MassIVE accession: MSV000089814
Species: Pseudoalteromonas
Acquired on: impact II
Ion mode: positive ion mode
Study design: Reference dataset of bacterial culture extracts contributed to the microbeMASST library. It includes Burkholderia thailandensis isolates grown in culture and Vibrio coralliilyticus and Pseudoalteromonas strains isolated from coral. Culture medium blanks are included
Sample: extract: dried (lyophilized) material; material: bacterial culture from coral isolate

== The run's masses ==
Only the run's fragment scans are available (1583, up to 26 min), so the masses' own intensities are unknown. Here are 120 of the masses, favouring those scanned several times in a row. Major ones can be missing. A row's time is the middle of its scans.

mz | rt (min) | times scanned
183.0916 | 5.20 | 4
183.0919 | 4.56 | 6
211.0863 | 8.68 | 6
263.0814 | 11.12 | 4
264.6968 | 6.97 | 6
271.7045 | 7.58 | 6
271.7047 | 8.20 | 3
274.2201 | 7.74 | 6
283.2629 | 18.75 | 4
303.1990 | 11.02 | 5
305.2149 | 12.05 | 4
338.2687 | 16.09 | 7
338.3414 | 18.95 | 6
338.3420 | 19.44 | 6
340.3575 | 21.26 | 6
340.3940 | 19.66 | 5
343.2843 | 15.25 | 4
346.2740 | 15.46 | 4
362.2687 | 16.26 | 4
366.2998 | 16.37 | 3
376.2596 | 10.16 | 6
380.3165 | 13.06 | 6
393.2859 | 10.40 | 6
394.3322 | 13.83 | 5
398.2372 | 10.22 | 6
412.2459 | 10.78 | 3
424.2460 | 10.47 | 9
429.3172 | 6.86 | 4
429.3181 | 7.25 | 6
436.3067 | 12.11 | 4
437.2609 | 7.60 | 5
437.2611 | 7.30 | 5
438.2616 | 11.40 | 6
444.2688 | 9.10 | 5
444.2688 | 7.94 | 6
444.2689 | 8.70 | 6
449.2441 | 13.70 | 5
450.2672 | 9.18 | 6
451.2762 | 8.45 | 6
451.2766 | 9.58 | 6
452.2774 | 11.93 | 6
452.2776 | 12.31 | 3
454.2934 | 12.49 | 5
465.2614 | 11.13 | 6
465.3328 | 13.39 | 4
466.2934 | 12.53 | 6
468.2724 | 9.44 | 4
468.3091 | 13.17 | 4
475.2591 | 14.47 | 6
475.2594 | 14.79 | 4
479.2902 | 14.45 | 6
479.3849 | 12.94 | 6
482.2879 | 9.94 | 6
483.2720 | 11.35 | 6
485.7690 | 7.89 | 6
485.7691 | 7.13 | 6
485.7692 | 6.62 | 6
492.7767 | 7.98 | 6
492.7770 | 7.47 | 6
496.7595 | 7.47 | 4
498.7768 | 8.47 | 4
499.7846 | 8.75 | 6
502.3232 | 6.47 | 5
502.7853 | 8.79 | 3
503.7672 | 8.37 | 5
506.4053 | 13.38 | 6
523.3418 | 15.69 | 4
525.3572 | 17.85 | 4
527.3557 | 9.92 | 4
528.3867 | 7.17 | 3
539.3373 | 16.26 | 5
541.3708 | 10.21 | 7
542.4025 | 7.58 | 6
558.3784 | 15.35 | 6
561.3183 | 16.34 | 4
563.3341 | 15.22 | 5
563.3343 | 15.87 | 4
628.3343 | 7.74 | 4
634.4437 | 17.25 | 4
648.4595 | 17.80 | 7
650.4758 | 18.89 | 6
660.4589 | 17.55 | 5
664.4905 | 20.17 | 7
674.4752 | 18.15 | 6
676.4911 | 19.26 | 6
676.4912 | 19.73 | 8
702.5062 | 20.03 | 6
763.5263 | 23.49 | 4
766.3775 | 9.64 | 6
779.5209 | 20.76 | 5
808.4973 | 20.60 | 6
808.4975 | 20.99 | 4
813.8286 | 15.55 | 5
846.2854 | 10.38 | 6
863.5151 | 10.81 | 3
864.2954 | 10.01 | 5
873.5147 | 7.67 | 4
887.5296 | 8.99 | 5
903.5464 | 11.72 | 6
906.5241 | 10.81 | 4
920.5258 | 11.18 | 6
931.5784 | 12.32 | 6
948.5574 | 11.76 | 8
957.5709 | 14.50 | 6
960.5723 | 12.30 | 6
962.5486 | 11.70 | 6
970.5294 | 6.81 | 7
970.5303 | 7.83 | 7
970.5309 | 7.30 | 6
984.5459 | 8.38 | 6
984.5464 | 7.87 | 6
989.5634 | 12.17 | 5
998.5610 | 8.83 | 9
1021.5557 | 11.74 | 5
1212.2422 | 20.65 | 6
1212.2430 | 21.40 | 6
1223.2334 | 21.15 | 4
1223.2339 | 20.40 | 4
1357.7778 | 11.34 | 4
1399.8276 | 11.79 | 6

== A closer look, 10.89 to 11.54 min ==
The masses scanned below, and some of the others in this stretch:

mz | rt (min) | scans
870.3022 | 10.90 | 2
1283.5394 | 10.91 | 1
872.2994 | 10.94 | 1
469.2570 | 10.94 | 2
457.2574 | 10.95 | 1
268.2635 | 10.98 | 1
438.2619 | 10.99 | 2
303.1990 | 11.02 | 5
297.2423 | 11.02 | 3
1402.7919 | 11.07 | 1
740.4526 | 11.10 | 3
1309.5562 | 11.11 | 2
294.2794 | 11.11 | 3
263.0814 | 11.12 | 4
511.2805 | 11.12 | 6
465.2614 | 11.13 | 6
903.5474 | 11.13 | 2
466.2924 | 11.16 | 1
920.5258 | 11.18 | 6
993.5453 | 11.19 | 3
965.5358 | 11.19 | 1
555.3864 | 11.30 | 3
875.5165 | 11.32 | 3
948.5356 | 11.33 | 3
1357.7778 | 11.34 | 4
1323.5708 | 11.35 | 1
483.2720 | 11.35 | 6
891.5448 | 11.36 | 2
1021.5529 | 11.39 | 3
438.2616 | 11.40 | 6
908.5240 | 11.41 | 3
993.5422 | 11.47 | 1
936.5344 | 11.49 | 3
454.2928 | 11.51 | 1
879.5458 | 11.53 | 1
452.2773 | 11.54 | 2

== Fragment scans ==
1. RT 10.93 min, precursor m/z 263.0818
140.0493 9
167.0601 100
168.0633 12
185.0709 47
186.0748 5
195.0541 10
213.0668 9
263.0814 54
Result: [M+H]+ of C16H10N2O2; best candidate, uncertain: furan-2-yl(9H-pyrido[3,4-b]indol-1-yl)methanone, O=C(c1ccco1)c1nccc2c1[nH]c1ccccc12.
Possible structures for C16H10N2O2 [M+H]+ (probability): furan-2-yl(9H-pyrido[3,4-b]indol-1-yl)methanone, O=C(c1ccco1)c1nccc2c1[nH]c1ccccc12, p=66% | furan-2-yl(pyrrolo[1,2-a]quinoxalin-4-yl)methanone, O=C(c1ccco1)c1nc2ccccc2n2cccc12, p=3% | none of these, p=31%
Peaks: 140.0493 = C10H6N+ | 167.0601 = C11H7N2+ loss of C5H4O2 | 213.0668 = C12H9N2O2+ loss of C4H2 | 263.0814 = C16H11N2O2+ (precursor)

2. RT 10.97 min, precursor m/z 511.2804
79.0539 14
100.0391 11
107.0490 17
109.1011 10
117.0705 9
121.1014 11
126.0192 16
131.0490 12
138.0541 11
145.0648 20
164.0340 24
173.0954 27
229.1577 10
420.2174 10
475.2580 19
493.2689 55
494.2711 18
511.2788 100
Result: Ion C29H39N2O6+, likely [M+H]+ of C29H38N2O6; structure open.
Possible structures for C29H38N2O6 [M+H]+ (probability): Maltophilin, CCC1CC2CC3C4CC=CC(=O)NCCC(O)C5NC(=O)C(=C(O)C=CC4CC(=O)C3C2C1C)C5=O, p=11% | none of these, p=89%
Peaks: 79.0539 = C6H7+ | 100.0391 = C4H6NO2+ | 107.0490 = C7H7O+ | 109.1011 = C8H13+ | 117.0705 = C9H9+ | 121.1014 = C9H13+ | 126.0192 = C5H4NO3+ | 131.0490 = C9H7O+ | 138.0541 = C7H8NO2+ | 145.0648 = C10H9O+ | 164.0340 = C8H6NO3+ | 173.0954 = C12H13O+ | 229.1577 = C16H21O+ | 420.2174 = C26H30NO4+ loss of C3H9NO2 | 475.2580 = C29H35N2O4+ loss of 2 H2O | 493.2689 = C29H37N2O5+ loss of H2O | 511.2788 = C29H39N2O6+ (precursor)

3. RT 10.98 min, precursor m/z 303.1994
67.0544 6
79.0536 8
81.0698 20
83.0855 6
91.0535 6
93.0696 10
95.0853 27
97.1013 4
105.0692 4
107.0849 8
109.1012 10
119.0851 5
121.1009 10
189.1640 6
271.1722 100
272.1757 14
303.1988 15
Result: Losses from the precursor: CH4O to 271.1722. Fragments with one fitting formula: 109.1012 C8H13+, 95.0853 C7H11+, 93.0696 C7H9+, 83.0855 C6H11+, 81.0698 C6H9+, 79.0536 C6H7+, 67.0544 C5H7+. Ranked ion formulas (unconfirmed): C16H31O3S+, score 0.12. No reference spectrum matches.

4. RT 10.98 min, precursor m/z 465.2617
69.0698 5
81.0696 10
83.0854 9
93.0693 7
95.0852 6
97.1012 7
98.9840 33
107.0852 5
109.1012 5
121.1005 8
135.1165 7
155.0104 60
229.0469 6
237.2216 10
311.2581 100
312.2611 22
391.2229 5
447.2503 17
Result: A weak lead: LPG 16:1, C22H43O9P, [M+H-H2O]+.
Peaks: 69.0698 = C5H9+ | 81.0696 = C6H9+ | 83.0854 = C6H11+ | 93.0693 = C7H9+ | 95.0852 = C7H11+ | 97.1012 = C7H13+ | 98.9840 = H4O4P+ | 107.0852 = C8H11+ | 109.1012 = C8H13+ | 121.1005 = C9H13+ | 135.1165 = C10H15+ | 155.0104 = C3H8O5P+ | 229.0469 = C6H14O7P+ | 237.2216 = C16H29O+ | 311.2581 = C19H35O3+ | 391.2229 = C19H36O6P+ loss of C3H6O2 | 447.2503 = C22H40O7P+ loss of H2O

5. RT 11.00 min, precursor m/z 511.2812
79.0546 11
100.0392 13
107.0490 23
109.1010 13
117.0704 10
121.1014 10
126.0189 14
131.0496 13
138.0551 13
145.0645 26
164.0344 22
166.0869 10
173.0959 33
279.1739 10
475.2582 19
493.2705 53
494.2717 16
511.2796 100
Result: Ion C29H39N2O6+, likely [M+H]+ of C29H38N2O6; structure open.
Possible structures for C29H38N2O6 [M+H]+ (probability): Maltophilin, CCC1CC2CC3C4CC=CC(=O)NCCC(O)C5NC(=O)C(=C(O)C=CC4CC(=O)C3C2C1C)C5=O, p=11% | none of these, p=89%
Peaks: 79.0546 = C6H7+ | 100.0392 = C4H6NO2+ | 107.0490 = C7H7O+ | 109.1010 = C8H13+ | 117.0704 = C9H9+ | 121.1014 = C9H13+ | 126.0189 = C5H4NO3+ | 131.0496 = C9H7O+ | 138.0551 = C7H8NO2+ | 145.0645 = C10H9O+ | 164.0344 = C8H6NO3+ | 166.0869 = C9H12NO2+ | 173.0959 = C12H13O+ | 279.1739 = C20H23O+ | 475.2582 = C29H35N2O4+ loss of 2 H2O | 493.2705 = C29H37N2O5+ loss of H2O | 511.2796 = C29H39N2O6+ (precursor)

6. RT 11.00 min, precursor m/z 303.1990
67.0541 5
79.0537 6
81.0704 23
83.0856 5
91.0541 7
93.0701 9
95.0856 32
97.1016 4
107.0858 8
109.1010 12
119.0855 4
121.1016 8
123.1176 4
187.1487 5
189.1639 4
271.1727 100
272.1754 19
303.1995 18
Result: Losses from the precursor: CH4O to 271.1727. Ranked ion formulas (unconfirmed): C16H31O3S+, score 0.68. Under C16H31O3S+: assigned ions: 271.1727 C15H27O2S+, 189.1639 C14H21+, 187.1487 C14H19+, 121.1016 C9H13+, 119.0855 C9H11+, 109.1010 C8H13+, 107.0858 C8H11+, 97.1016 C7H13+, 95.0856 C7H11+, 93.0701 C7H9+, 91.0541 C7H7+, 83.0856 C6H11+, 81.0704 C6H9+, 79.0537 C6H7+, 67.0541 C5H7+. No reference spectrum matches.

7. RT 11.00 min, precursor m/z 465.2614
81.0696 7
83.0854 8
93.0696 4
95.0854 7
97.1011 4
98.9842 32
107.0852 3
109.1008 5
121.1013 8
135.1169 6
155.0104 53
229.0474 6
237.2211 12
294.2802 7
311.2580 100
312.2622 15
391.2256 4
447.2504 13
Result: Best ion formula, uncertain: C22H42O8P+. A better scan would help confirm this.
Peaks: 81.0696 = C6H9+ | 83.0854 = C6H11+ | 95.0854 = C7H11+ | 97.1011 = C7H13+ | 98.9842 = H4O4P+ | 109.1008 = C8H13+ | 121.1013 = C9H13+ | 135.1169 = C10H15+ | 155.0104 = C3H8O5P+ | 229.0474 = C6H14O7P+ | 237.2211 = C16H29O+ | 311.2580 = C19H35O3+ | 447.2504 = C22H40O7P+ loss of H2O

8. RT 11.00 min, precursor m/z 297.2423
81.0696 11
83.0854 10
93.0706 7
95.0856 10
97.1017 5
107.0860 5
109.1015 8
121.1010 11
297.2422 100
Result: Composition C18H33O3+; not identified further. A better scan would help confirm this.
Peaks: 81.0696 = C6H9+ | 83.0854 = C6H11+ | 93.0706 = C7H9+ | 95.0856 = C7H11+ | 97.1017 = C7H13+ | 107.0860 = C8H11+ | 109.1015 = C8H13+ | 121.1010 = C9H13+ | 297.2422 = C18H33O3+ (precursor)

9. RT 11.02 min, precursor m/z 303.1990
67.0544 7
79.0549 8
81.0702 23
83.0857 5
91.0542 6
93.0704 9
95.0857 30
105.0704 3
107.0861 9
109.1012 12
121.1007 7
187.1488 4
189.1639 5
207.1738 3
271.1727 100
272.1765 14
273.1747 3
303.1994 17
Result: Losses from the precursor: CH4O to 271.1727. Ranked ion formulas (unconfirmed): C16H31O3S+, score 0.76. Under C16H31O3S+: assigned product ions: 271.1727 C15H27O2S+, 189.1639 C14H21+, 187.1488 C14H19+, 121.1007 C9H13+, 109.1012 C8H13+, 107.0861 C8H11+, 95.0857 C7H11+, 93.0704 C7H9+, 91.0542 C7H7+, 83.0857 C6H11+, 81.0702 C6H9+, 79.0549 C6H7+, 67.0544 C5H7+. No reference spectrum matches.

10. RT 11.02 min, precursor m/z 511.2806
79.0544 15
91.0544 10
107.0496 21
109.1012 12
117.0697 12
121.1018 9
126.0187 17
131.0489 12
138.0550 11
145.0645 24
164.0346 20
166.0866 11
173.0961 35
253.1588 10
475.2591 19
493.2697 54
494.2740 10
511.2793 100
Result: Ion C29H39N2O6+, likely [M+H]+ of C29H38N2O6; structure open.
Possible structures for C29H38N2O6 [M+H]+ (probability): Maltophilin, CCC1CC2CC3C4CC=CC(=O)NCCC(O)C5NC(=O)C(=C(O)C=CC4CC(=O)C3C2C1C)C5=O, p=11% | none of these, p=89%
Peaks: 79.0544 = C6H7+ | 91.0544 = C7H7+ | 107.0496 = C7H7O+ | 109.1012 = C8H13+ | 117.0697 = C9H9+ | 121.1018 = C9H13+ | 126.0187 = C5H4NO3+ | 131.0489 = C9H7O+ | 138.0550 = C7H8NO2+ | 145.0645 = C10H9O+ | 164.0346 = C8H6NO3+ | 166.0866 = C9H12NO2+ | 173.0961 = C12H13O+ | 253.1588 = C18H21O+ | 475.2591 = C29H35N2O4+ loss of 2 H2O | 493.2697 = C29H37N2O5+ loss of H2O | 511.2793 = C29H39N2O6+ (precursor)

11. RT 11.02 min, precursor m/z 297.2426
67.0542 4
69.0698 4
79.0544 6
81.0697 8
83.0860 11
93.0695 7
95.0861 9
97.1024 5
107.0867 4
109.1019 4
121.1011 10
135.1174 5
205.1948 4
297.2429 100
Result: Composition C18H33O3+; not identified further. A better scan would help confirm this.
Peaks: 67.0542 = C5H7+ | 69.0698 = C5H9+ | 79.0544 = C6H7+ | 81.0697 = C6H9+ | 83.0860 = C6H11+ | 93.0695 = C7H9+ | 95.0861 = C7H11+ | 109.1019 = C8H13+ | 121.1011 = C9H13+ | 135.1174 = C10H15+ | 205.1948 = C15H25+ loss of C3H8O3 | 297.2429 = C18H33O3+ (precursor)

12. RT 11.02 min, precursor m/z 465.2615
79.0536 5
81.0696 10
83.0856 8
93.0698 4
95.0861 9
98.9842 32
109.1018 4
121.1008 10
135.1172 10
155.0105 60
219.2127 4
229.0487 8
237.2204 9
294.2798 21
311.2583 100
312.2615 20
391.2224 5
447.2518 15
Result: Best ion formula, uncertain: C22H42O8P+. A better scan would help confirm this.
Peaks: 79.0536 = C6H7+ | 81.0696 = C6H9+ | 83.0856 = C6H11+ | 93.0698 = C7H9+ | 95.0861 = C7H11+ | 98.9842 = H4O4P+ | 109.1018 = C8H13+ | 121.1008 = C9H13+ | 135.1172 = C10H15+ | 155.0105 = C3H8O5P+ | 237.2204 = C16H29O+ | 311.2583 = C19H35O3+ | 447.2518 = C22H40O7P+ loss of H2O

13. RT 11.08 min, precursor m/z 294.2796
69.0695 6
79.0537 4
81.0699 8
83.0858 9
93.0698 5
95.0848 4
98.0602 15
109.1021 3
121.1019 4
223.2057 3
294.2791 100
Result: Ion C19H36NO+, likely [M+H]+ of C19H35NO; structure open.
Possible structures for C19H35NO [M+H]+ (probability): CCCCCCC=CCCCCCCCCC1=NCCO1 (in silico), p=19% | none of these, p=81%
Peaks: 69.0695 = C5H9+ | 79.0537 = C6H7+ | 81.0699 = C6H9+ | 83.0858 = C6H11+ | 93.0698 = C7H9+ | 95.0848 = C7H11+ | 98.0602 = C5H8NO+ | 109.1021 = C8H13+ | 121.1019 = C9H13+ | 223.2057 = C15H27O+ loss of C4H9N | 294.2791 = C19H36NO+ (precursor)

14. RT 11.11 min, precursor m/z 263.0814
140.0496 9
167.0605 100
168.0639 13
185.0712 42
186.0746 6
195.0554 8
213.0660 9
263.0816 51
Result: Composition C16H11N2O2+; not identified further.
Peaks: 140.0496 = C10H6N+ | 167.0605 = C11H7N2+ loss of C5H4O2 | 195.0554 = C12H7N2O+ loss of C4H4O | 213.0660 = C12H9N2O2+ loss of C4H2 | 263.0816 = C16H11N2O2+ (precursor)

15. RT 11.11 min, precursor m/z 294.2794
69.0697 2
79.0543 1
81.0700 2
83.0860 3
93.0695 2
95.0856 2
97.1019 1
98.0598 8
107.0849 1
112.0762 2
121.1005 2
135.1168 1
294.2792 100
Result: Ion C19H36NO+, likely [M+H]+ of C19H35NO; structure open.
Possible structures for C19H35NO [M+H]+ (probability): CCCCCCC=CCCCCCCCCC1=NCCO1 (in silico), p=19% | none of these, p=81%
Peaks: 69.0697 = C5H9+ | 79.0543 = C6H7+ | 81.0700 = C6H9+ | 83.0860 = C6H11+ | 93.0695 = C7H9+ | 95.0856 = C7H11+ | 97.1019 = C7H13+ | 98.0598 = C5H8NO+ | 107.0849 = C8H11+ | 112.0762 = C6H10NO+ | 121.1005 = C9H13+ | 135.1168 = C10H15+ | 294.2792 = C19H36NO+ (precursor)

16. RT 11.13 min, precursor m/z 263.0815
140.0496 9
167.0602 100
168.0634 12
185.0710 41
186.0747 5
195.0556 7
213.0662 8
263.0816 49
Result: [M+H]+ of C16H10N2O2; best candidate, uncertain: furan-2-yl(9H-pyrido[3,4-b]indol-1-yl)methanone, O=C(c1ccco1)c1nccc2c1[nH]c1ccccc12.
Possible structures for C16H10N2O2 [M+H]+ (probability): furan-2-yl(9H-pyrido[3,4-b]indol-1-yl)methanone, O=C(c1ccco1)c1nccc2c1[nH]c1ccccc12, p=66% | furan-2-yl(pyrrolo[1,2-a]quinoxalin-4-yl)methanone, O=C(c1ccco1)c1nc2ccccc2n2cccc12, p=3% | none of these, p=31%
Peaks: 140.0496 = C10H6N+ | 167.0602 = C11H7N2+ loss of C5H4O2 | 195.0556 = C12H7N2O+ loss of C4H4O | 213.0662 = C12H9N2O2+ loss of C4H2 | 263.0816 = C16H11N2O2+ (precursor)

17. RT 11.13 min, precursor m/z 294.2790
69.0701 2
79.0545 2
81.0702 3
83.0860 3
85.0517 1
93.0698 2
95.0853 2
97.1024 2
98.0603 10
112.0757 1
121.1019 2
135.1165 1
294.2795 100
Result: Composition C19H36NO+; not identified further.
Peaks: 69.0701 = C5H9+ | 79.0545 = C6H7+ | 81.0702 = C6H9+ | 83.0860 = C6H11+ | 93.0698 = C7H9+ | 95.0853 = C7H11+ | 98.0603 = C5H8NO+ | 112.0757 = C6H10NO+ | 121.1019 = C9H13+ | 135.1165 = C10H15+ | 294.2795 = C19H36NO+ (precursor)

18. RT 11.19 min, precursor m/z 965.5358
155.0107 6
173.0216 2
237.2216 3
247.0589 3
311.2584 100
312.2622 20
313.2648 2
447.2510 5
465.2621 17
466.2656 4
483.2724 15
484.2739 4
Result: Best ion formula, uncertain: C44H87O18P2+.
Peaks: 155.0107 = C3H8O5P+ | 311.2584 = C19H35O3+ | 447.2510 = C22H40O7P+

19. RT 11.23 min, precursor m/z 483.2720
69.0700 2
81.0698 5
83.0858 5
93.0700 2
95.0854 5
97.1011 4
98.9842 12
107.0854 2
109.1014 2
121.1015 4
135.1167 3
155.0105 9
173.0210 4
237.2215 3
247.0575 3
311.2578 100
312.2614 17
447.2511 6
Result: Ion C22H44O9P+, likely [M+H]+ of C22H43O9P; structure open.
Peaks: 81.0698 = C6H9+ | 83.0858 = C6H11+ | 95.0854 = C7H11+ | 97.1011 = C7H13+ | 98.9842 = H4O4P+ | 121.1015 = C9H13+ | 155.0105 = C3H8O5P+ | 311.2578 = C19H35O3+ | 447.2511 = C22H40O7P+ loss of 2 H2O

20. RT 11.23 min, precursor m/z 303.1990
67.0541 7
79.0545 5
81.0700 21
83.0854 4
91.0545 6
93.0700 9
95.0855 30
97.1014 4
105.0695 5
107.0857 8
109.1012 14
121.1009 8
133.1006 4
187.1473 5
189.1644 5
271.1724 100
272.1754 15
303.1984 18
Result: Losses from the precursor: CH4O to 271.1724. Ranked ion formulas (unconfirmed): C16H31O3S+, score 0.76. Under C16H31O3S+: fragments: 271.1724 C15H27O2S+, 189.1644 C14H21+, 187.1473 C14H19+, 121.1009 C9H13+, 109.1012 C8H13+, 107.0857 C8H11+, 105.0695 C8H9+, 95.0855 C7H11+, 93.0700 C7H9+, 91.0545 C7H7+, 83.0854 C6H11+, 81.0700 C6H9+, 79.0545 C6H7+, 67.0541 C5H7+. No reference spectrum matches.

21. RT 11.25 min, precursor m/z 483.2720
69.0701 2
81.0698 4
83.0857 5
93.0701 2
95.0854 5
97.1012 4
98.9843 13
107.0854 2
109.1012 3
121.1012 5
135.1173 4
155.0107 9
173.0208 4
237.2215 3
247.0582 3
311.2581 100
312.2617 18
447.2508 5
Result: Ion C22H44O9P+, likely [M+H]+ of C22H43O9P; structure open.
Peaks: 81.0698 = C6H9+ | 83.0857 = C6H11+ | 95.0854 = C7H11+ | 98.9843 = H4O4P+ | 121.1012 = C9H13+ | 155.0107 = C3H8O5P+ | 311.2581 = C19H35O3+ | 447.2508 = C22H40O7P+ loss of 2 H2O

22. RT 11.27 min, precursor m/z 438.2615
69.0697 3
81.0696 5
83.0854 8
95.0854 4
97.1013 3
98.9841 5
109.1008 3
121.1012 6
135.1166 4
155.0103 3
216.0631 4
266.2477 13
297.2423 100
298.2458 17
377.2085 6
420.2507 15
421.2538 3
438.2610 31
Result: LPE 15:1, C20H40NO7P, [M+H]+; lysophosphatidylethanolamine by its class-specific fragments.
Peaks: 81.0696 = C6H9+ | 83.0854 = C6H11+ | 95.0854 = C7H11+ | 98.9841 = H4O4P+ | 121.1012 = C9H13+ | 216.0631 = C5H15NO6P+ | 266.2477 = C17H32NO+ | 297.2423 = C18H33O3+ | 377.2085 = C18H34O6P+ loss of C2H7NO | 420.2507 = C20H39NO6P+ loss of H2O | 438.2610 = C20H41NO7P+ (precursor)

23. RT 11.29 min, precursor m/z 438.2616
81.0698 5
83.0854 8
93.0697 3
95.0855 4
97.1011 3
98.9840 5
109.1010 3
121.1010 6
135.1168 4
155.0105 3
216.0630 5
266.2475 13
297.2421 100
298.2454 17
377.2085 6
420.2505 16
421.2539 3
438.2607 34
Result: [M+H]+ of LPE 15:1, C20H40NO7P (rule-based lipid annotation).
Peaks: 81.0698 = C6H9+ | 83.0854 = C6H11+ | 95.0855 = C7H11+ | 98.9840 = H4O4P+ | 121.1010 = C9H13+ | 135.1168 = C10H15+ | 216.0630 = C5H15NO6P+ | 266.2475 = C17H32NO+ | 297.2421 = C18H33O3+ | 377.2085 = C18H34O6P+ loss of C2H7NO | 420.2505 = C20H39NO6P+ loss of H2O | 438.2607 = C20H41NO7P+ (precursor)

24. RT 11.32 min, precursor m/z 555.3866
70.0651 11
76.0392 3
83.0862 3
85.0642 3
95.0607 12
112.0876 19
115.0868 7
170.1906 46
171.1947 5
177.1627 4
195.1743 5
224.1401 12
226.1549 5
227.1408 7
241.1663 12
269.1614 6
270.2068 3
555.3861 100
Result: Fragments with one fitting formula: 170.1906 C11H24N+, 115.0868 C5H11N2O+, 95.0607 C5H7N2+, 76.0392 C2H6NO2+, 70.0651 C4H8N+. Often a marker: 70.0651 (proline immonium); isomers are possible. No confident formula. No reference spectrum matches.

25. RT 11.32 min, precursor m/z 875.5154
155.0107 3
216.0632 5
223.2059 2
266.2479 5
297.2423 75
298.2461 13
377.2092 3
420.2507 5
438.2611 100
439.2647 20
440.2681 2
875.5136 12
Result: Comes out with scan 22, and the two masses fit one molecule, C20H40NO7P, as [M+H]+ there and [2M+H]+ here. So this ion is probably C40H81N2O14P2+.
Peaks: 216.0632 = C5H15NO6P+ | 266.2479 = C17H32NO+ | 297.2423 = C18H33O3+ | 420.2507 = C20H39NO6P+ | 438.2611 = C20H41NO7P+ | 875.5136 = C40H81N2O14P2+ (precursor)

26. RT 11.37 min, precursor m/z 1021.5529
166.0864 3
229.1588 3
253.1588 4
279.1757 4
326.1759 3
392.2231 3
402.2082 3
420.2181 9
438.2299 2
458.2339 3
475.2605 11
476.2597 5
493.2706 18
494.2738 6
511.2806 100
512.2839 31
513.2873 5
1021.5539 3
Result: Composition C58H77N4O12+; not identified further.
Peaks: 253.1588 = C18H21O+ | 511.2806 = C29H39N2O6+ | 1021.5539 = C58H77N4O12+ (precursor)

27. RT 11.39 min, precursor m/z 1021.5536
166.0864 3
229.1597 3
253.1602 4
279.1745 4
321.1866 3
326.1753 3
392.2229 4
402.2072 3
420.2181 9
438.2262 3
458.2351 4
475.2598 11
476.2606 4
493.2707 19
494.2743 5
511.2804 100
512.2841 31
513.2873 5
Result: Composition C58H77N4O12+; not identified further.
Peaks: 279.1745 = C20H23O+ | 511.2804 = C29H39N2O6+

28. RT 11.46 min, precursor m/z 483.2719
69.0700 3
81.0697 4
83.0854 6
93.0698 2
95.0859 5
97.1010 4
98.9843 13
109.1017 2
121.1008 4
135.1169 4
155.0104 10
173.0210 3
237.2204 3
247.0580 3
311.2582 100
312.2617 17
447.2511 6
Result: Ion C22H44O9P+, likely [M+H]+ of C22H43O9P; structure open. Class: Glycerophospholipids.
Peaks: 81.0697 = C6H9+ | 83.0854 = C6H11+ | 95.0859 = C7H11+ | 98.9843 = H4O4P+ | 121.1008 = C9H13+ | 155.0104 = C3H8O5P+ | 311.2582 = C19H35O3+ | 447.2511 = C22H40O7P+ loss of 2 H2O

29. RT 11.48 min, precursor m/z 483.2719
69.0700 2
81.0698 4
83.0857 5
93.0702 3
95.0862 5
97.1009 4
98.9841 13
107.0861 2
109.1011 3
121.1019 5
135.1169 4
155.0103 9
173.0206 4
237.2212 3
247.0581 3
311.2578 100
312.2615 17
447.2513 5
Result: Ion C22H44O9P+, likely [M+H]+ of C22H43O9P; structure open.
Peaks: 81.0698 = C6H9+ | 83.0857 = C6H11+ | 95.0862 = C7H11+ | 98.9841 = H4O4P+ | 121.1019 = C9H13+ | 135.1169 = C10H15+ | 155.0103 = C3H8O5P+ | 173.0206 = C3H10O6P+ | 311.2578 = C19H35O3+ | 447.2513 = C22H40O7P+ loss of 2 H2O

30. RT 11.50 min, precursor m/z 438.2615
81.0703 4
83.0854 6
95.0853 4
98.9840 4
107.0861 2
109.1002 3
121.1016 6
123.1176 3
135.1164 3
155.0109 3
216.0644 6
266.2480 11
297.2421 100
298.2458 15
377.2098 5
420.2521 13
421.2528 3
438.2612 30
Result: lysophosphatidylethanolamine; LPE 15:1; C20H40NO7P; [M+H]+.
Peaks: 83.0854 = C6H11+ | 121.1016 = C9H13+ | 266.2480 = C17H32NO+ | 297.2421 = C18H33O3+ | 377.2098 = C18H34O6P+ loss of C2H7NO | 420.2521 = C20H39NO6P+ loss of H2O | 438.2612 = C20H41NO7P+ (precursor)

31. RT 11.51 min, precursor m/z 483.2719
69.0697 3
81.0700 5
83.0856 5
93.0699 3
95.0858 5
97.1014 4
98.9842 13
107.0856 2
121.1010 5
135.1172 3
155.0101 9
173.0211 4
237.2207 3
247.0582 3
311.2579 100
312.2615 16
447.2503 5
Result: Ion C22H44O9P+, likely [M+H]+ of C22H43O9P; structure open.
Peaks: 81.0700 = C6H9+ | 83.0856 = C6H11+ | 95.0858 = C7H11+ | 98.9842 = H4O4P+ | 121.1010 = C9H13+ | 155.0101 = C3H8O5P+ | 311.2579 = C19H35O3+ | 447.2503 = C22H40O7P+ loss of 2 H2O

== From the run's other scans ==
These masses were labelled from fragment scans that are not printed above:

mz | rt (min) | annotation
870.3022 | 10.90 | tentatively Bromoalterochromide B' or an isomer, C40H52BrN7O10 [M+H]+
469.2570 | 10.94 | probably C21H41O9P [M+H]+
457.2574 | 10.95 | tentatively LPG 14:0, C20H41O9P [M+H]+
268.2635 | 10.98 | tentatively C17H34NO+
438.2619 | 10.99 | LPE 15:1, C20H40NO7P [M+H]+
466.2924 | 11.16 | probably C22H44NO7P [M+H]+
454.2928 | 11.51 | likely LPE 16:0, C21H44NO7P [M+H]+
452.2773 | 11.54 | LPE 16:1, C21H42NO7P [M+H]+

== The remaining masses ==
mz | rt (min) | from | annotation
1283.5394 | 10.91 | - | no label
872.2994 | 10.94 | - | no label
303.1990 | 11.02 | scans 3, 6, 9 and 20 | no label
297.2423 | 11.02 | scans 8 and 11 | probably C18H33O3+
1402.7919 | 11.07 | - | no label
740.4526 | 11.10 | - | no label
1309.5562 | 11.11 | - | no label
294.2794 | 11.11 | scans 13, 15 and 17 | probably C19H35NO [M+H]+
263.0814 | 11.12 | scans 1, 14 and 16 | tentatively furan-2-yl(9H-pyrido[3,4-b]indol-1-yl)methanone, C16H10N2O2 [M+H]+
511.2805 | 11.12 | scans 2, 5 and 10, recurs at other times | probably C29H38N2O6 [M+H]+ (perhaps background, or a peak's tail)
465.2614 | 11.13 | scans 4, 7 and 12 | tentatively LPG 16:1, C22H43O9P [M+H-H2O]+
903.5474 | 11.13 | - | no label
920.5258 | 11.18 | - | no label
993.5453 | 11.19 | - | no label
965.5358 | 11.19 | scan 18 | tentatively C44H87O18P2+
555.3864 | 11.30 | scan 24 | no label
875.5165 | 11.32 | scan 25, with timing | probably [2M+H]+ of the molecule that gives 438.2616 (LPE 15:1)
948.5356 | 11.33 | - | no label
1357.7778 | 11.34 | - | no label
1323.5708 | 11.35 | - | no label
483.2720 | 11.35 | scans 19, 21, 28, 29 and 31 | probably C22H43O9P [M+H]+
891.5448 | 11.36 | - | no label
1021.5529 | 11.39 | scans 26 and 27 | C58H77N4O12+
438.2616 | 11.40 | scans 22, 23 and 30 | LPE 15:1, C20H40NO7P [M+H]+
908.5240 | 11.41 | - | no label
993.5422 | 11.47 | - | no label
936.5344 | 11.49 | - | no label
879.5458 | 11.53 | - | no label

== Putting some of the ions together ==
- At 11.40 min, 2 masses probably come from one molecule, LPE 15:1 (C20H40NO7P): 438.2616 [M+H]+ and 875.5165 [2M+H]+.